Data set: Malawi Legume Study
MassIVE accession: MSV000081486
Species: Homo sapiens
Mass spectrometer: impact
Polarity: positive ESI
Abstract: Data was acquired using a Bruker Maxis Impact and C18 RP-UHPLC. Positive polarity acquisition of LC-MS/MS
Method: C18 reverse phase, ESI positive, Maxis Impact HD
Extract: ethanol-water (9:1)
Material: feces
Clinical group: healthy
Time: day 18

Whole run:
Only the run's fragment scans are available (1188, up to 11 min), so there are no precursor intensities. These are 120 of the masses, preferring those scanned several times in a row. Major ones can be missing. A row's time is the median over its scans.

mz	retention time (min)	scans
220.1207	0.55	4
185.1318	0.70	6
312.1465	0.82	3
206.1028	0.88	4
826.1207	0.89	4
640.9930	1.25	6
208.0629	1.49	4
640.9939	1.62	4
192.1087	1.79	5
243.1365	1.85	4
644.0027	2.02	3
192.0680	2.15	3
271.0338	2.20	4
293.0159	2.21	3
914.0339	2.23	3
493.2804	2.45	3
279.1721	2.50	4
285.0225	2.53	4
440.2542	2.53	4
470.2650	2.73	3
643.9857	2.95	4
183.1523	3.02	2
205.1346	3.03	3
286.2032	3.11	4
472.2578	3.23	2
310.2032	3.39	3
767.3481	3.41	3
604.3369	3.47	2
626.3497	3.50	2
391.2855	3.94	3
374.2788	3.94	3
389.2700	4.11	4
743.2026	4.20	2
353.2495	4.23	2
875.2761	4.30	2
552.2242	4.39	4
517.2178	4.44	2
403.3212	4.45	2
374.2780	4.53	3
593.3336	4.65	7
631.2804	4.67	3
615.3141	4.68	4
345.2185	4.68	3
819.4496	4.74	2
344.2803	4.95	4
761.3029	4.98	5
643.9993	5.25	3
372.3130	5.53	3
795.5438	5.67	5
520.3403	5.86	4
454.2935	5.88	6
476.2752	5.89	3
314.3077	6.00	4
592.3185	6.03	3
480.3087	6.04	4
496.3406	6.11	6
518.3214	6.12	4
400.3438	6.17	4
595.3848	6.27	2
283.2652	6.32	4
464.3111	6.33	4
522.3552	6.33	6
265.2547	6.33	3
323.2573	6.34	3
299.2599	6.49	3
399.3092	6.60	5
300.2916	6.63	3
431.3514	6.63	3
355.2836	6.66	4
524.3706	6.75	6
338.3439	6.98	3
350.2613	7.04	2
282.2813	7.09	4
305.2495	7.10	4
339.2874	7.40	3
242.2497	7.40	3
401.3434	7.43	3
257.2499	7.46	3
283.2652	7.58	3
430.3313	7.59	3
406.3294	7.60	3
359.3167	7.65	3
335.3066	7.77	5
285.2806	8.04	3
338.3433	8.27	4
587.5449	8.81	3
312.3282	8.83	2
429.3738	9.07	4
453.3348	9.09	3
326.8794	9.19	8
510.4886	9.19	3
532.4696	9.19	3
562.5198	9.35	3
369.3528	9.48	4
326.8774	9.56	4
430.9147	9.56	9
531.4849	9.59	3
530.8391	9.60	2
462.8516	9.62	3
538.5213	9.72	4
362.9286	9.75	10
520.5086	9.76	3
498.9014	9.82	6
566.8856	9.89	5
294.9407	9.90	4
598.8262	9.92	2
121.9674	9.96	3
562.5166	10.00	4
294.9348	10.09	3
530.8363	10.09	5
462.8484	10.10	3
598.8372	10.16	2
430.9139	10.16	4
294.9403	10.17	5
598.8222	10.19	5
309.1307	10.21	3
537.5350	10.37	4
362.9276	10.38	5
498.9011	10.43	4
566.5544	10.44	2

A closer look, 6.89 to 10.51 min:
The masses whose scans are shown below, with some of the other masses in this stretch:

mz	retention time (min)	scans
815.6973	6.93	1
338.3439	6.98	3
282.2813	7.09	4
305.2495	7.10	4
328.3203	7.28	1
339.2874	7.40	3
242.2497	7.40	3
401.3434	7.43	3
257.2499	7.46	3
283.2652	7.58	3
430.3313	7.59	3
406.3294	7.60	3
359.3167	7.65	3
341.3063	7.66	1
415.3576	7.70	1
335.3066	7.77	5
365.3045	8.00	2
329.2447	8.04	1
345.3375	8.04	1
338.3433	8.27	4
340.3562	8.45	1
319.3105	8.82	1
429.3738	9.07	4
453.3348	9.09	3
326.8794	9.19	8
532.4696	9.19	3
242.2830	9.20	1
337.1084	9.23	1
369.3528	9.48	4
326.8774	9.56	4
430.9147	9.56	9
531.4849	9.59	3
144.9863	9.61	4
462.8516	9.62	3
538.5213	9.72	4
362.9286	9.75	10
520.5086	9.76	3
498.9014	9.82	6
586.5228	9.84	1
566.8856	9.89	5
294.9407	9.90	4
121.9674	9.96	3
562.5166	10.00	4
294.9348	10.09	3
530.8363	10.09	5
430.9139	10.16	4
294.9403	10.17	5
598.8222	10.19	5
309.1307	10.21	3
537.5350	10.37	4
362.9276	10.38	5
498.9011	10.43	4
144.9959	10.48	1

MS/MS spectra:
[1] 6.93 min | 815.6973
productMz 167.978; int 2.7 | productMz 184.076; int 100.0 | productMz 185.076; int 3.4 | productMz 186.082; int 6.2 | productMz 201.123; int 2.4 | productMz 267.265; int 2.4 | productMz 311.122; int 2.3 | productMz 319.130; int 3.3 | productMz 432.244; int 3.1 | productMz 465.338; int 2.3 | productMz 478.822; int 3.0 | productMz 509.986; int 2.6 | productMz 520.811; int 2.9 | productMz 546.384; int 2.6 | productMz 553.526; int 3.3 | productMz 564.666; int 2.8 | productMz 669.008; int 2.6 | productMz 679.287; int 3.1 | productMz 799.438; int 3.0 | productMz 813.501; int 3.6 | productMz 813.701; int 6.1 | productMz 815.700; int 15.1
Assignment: Ion C47H96N2O6P+, likely [M+H]+ of C47H95N2O6P; structure open. Likely class: Sphingolipids.
Annotated peaks: 815.700 C47H96N2O6P+ (precursor); 184.076 C12H10NO+

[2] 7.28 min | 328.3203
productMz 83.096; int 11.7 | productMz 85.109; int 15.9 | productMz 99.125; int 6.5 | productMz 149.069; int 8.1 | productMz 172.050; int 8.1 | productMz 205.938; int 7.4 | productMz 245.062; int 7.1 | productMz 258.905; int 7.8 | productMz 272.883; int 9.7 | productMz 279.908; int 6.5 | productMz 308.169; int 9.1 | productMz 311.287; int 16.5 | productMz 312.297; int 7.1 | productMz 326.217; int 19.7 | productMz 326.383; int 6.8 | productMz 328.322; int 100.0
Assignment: The ion is C20H42NO2+. This scan alone may not settle the call.

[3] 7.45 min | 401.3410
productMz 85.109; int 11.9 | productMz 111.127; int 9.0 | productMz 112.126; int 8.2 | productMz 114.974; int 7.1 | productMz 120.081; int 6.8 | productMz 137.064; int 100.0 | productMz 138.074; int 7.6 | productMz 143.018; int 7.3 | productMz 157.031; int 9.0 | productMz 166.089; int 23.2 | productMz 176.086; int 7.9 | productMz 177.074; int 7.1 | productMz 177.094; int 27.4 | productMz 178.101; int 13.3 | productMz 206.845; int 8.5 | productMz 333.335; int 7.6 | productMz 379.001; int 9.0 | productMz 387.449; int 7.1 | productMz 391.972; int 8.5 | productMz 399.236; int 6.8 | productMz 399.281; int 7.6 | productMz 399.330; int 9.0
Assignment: Best ion formula, uncertain: C27H45O2+. Some main peaks are unassigned, so the spectrum may be mixed.

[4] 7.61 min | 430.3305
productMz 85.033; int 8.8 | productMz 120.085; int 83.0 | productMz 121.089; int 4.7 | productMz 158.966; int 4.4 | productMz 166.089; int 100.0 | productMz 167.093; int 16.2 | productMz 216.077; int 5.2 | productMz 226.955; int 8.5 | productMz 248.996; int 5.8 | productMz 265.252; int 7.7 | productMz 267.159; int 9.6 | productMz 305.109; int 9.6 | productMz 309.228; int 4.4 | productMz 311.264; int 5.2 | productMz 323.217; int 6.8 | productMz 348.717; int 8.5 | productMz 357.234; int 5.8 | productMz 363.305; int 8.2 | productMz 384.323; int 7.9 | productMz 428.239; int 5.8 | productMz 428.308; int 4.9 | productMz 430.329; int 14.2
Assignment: The ion is C27H44NO3+. This scan alone may not settle the call. Some main peaks are unassigned, so the spectrum may be mixed.

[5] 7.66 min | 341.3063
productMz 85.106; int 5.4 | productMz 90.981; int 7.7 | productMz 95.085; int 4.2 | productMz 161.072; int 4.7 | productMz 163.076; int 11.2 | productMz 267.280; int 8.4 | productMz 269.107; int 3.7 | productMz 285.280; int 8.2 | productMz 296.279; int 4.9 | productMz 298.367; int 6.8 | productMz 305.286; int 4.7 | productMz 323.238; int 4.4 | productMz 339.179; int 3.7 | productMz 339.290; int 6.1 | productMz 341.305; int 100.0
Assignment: Best ion formula, uncertain: C21H41O3+.

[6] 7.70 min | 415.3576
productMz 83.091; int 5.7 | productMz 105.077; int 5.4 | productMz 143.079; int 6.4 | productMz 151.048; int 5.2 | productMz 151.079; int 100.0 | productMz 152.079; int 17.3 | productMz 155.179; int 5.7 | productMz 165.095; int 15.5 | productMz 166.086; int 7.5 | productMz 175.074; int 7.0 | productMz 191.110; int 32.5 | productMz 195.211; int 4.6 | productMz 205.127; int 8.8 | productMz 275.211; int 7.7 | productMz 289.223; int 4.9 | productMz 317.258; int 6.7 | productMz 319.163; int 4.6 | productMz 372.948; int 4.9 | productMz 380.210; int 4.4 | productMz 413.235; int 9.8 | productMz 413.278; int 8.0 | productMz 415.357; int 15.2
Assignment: Best ion formula, uncertain: C28H47O2+. This scan alone may not settle the call. Some main peaks are unassigned, so the spectrum may be mixed.

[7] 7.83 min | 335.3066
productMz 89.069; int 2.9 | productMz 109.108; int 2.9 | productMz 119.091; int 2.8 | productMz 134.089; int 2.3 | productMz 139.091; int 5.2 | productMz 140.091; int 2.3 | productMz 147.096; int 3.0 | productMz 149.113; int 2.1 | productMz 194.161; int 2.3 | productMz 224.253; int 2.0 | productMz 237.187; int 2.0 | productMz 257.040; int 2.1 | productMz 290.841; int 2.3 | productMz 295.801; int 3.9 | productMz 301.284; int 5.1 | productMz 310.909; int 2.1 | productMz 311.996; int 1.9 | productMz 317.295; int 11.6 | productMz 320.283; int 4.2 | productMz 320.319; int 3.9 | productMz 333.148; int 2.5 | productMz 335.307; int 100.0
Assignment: Best ion formula, uncertain: C21H39N2O+. This scan alone may not settle the call.

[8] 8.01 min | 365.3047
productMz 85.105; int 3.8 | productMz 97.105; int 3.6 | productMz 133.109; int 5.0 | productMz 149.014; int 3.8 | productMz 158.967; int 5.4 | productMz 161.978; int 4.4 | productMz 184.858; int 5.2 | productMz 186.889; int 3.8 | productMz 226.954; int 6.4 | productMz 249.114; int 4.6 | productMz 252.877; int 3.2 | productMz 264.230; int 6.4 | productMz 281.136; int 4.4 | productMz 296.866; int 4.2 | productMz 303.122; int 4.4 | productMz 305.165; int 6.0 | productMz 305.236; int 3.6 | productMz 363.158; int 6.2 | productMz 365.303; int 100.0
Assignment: Best ion formula, uncertain: C21H42NaO3+. This ion alone may not settle the call.

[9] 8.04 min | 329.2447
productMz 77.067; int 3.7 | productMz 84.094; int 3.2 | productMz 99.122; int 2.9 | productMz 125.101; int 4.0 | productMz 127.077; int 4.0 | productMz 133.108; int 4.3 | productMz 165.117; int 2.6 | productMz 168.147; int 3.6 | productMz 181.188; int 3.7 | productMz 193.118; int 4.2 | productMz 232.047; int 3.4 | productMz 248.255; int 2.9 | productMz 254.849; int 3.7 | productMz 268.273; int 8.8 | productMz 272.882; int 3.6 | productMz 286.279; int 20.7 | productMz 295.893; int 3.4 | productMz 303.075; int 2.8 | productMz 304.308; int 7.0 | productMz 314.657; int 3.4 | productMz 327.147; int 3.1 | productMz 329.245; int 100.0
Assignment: Best ion formula, uncertain: C20H34NaO2+. This ion alone may not settle the call.

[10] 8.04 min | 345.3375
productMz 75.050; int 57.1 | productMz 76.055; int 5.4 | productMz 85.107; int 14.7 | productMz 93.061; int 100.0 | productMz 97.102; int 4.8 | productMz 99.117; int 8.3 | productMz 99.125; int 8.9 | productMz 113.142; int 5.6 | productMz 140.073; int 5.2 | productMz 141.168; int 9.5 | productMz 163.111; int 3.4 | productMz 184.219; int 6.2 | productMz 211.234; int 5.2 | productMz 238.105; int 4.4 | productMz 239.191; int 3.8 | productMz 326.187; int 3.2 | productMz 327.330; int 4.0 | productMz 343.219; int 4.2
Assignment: Best ion formula, uncertain: C21H45O3+. Some main peaks are unassigned, so the spectrum may be mixed.

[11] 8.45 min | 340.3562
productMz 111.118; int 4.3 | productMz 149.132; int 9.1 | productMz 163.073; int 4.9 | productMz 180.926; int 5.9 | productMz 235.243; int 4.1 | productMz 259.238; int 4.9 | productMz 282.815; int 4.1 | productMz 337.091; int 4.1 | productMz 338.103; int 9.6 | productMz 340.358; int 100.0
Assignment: Best ion formula, uncertain: C22H46NO+. This scan alone may not settle the call.

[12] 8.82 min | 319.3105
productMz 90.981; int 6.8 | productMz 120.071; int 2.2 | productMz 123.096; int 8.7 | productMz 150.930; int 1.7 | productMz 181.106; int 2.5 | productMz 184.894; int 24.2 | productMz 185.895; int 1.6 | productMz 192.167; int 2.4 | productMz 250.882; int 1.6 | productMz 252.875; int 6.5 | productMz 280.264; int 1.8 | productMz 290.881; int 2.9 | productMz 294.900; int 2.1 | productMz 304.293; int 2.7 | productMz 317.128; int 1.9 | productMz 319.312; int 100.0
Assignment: Best ion formula, uncertain: C21H39N2+. This scan alone may not settle the call.

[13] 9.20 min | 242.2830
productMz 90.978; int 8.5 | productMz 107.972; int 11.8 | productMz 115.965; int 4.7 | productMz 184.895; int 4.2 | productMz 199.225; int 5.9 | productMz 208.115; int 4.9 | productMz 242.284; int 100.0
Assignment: The ion is C16H36N+. This scan alone may not settle the call.

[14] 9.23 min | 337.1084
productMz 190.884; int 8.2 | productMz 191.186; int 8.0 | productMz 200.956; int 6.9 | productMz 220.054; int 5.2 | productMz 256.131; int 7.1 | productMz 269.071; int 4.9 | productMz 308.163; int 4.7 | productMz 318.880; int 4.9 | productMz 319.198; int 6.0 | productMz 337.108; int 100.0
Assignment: Best ion formula, uncertain: C20H17O5+. This scan alone may not settle the call.

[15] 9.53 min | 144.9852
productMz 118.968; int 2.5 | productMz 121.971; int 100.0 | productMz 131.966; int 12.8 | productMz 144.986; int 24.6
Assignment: Best ion formula, uncertain: C5H2N2NaS+. Some main peaks are unassigned, so the spectrum may be mixed.

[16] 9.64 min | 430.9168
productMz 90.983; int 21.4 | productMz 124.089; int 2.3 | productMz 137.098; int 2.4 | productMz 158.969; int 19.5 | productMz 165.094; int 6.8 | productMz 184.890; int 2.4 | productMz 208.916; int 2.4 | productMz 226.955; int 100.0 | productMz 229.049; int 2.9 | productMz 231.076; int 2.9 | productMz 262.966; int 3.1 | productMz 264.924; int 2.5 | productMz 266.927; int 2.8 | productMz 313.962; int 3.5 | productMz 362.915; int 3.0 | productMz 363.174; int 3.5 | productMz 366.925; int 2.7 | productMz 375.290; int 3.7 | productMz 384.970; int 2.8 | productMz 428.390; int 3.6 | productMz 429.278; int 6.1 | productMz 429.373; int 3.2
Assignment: Likely salt cluster ion.

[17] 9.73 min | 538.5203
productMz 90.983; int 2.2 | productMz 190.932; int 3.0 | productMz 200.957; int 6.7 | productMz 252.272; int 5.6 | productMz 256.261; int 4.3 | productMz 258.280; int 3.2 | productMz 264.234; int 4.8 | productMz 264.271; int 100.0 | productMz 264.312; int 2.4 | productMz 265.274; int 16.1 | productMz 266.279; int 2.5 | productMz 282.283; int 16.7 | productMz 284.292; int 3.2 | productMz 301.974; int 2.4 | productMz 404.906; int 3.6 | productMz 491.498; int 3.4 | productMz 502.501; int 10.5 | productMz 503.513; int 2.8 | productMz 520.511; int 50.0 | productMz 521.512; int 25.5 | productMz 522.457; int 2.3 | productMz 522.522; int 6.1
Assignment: Probably Cer 34:1;O2, C34H67NO3, as [M+H]+. This scan alone may not settle the call.
Annotated peaks: 520.511 C34H66NO2+ loss of H2O; 502.501 C34H64NO+ loss of 2 H2O; 264.271 C18H34N+; 264.234 C17H30NO+

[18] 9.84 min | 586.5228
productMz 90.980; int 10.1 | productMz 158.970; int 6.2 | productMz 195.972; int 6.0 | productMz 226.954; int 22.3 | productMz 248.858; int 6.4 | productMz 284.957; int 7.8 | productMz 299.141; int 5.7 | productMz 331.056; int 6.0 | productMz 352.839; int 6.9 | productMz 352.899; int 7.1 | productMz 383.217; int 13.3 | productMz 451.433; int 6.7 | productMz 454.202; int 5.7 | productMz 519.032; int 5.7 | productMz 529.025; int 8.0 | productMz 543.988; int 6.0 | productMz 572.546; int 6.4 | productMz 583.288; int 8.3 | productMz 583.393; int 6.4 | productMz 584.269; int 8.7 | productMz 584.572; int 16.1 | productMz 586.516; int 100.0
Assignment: The ion is C36H69NNaO3+. This ion alone may not settle the call.

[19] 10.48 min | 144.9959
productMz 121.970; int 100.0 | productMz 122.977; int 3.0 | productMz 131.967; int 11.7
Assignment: Likely inorganic or metal-containing ion.

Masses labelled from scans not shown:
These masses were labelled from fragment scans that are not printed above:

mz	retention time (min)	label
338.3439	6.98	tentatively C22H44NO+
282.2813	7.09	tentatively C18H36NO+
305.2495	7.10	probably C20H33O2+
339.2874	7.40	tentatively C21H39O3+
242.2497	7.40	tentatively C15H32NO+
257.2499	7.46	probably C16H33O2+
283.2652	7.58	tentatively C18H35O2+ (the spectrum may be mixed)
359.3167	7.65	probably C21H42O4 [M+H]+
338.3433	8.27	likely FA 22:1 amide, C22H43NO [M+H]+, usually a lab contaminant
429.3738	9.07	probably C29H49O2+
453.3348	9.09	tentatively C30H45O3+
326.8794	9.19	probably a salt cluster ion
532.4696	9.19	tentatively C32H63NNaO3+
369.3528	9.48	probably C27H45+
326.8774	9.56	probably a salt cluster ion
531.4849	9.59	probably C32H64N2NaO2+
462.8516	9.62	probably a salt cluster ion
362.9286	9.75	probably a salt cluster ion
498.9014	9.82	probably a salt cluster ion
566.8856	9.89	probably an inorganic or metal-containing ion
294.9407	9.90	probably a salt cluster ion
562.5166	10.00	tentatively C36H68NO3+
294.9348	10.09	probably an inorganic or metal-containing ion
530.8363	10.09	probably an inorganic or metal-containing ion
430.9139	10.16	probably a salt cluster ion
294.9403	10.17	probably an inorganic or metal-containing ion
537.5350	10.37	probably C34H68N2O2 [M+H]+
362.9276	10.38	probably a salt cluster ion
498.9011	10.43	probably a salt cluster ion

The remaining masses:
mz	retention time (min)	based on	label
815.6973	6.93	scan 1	probably C47H95N2O6P [M+H]+
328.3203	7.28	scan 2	probably C20H42NO2+
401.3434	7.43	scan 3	tentatively C27H45O2+ (the spectrum may be mixed)
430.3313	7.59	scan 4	probably C27H44NO3+ (the spectrum may be mixed)
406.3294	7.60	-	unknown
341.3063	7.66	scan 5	tentatively C21H41O3+
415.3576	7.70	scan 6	tentatively C28H47O2+ (the spectrum may be mixed)
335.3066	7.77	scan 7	tentatively C21H39N2O+
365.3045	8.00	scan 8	tentatively C21H42NaO3+
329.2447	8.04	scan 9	tentatively C20H34NaO2+
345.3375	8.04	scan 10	tentatively C21H45O3+ (the spectrum may be mixed)
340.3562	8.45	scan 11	tentatively C22H46NO+
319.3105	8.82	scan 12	tentatively C21H39N2+
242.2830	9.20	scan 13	probably C16H36N+
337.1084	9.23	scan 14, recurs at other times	tentatively C20H17O5+ (perhaps background, or a peak's tail)
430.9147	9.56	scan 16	probably a salt cluster ion
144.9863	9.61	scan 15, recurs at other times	tentatively C5H2N2NaS+ (the spectrum may be mixed) (perhaps background, or a peak's tail)
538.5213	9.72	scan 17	likely Cer 34:1;O2, C34H67NO3 [M+H]+
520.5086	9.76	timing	probably [M+H-H2O]+ of the molecule that gives 538.5213 (likely Cer 34:1;O2)
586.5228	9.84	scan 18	probably C36H69NNaO3+
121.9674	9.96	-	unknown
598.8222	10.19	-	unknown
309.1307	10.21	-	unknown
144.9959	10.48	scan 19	probably an inorganic or metal-containing ion

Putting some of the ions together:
- At 9.72 min, 2 masses probably come from one molecule, likely Cer 34:1;O2 (C34H67NO3): 538.5213 [M+H]+ and 520.5086 [M+H-H2O]+.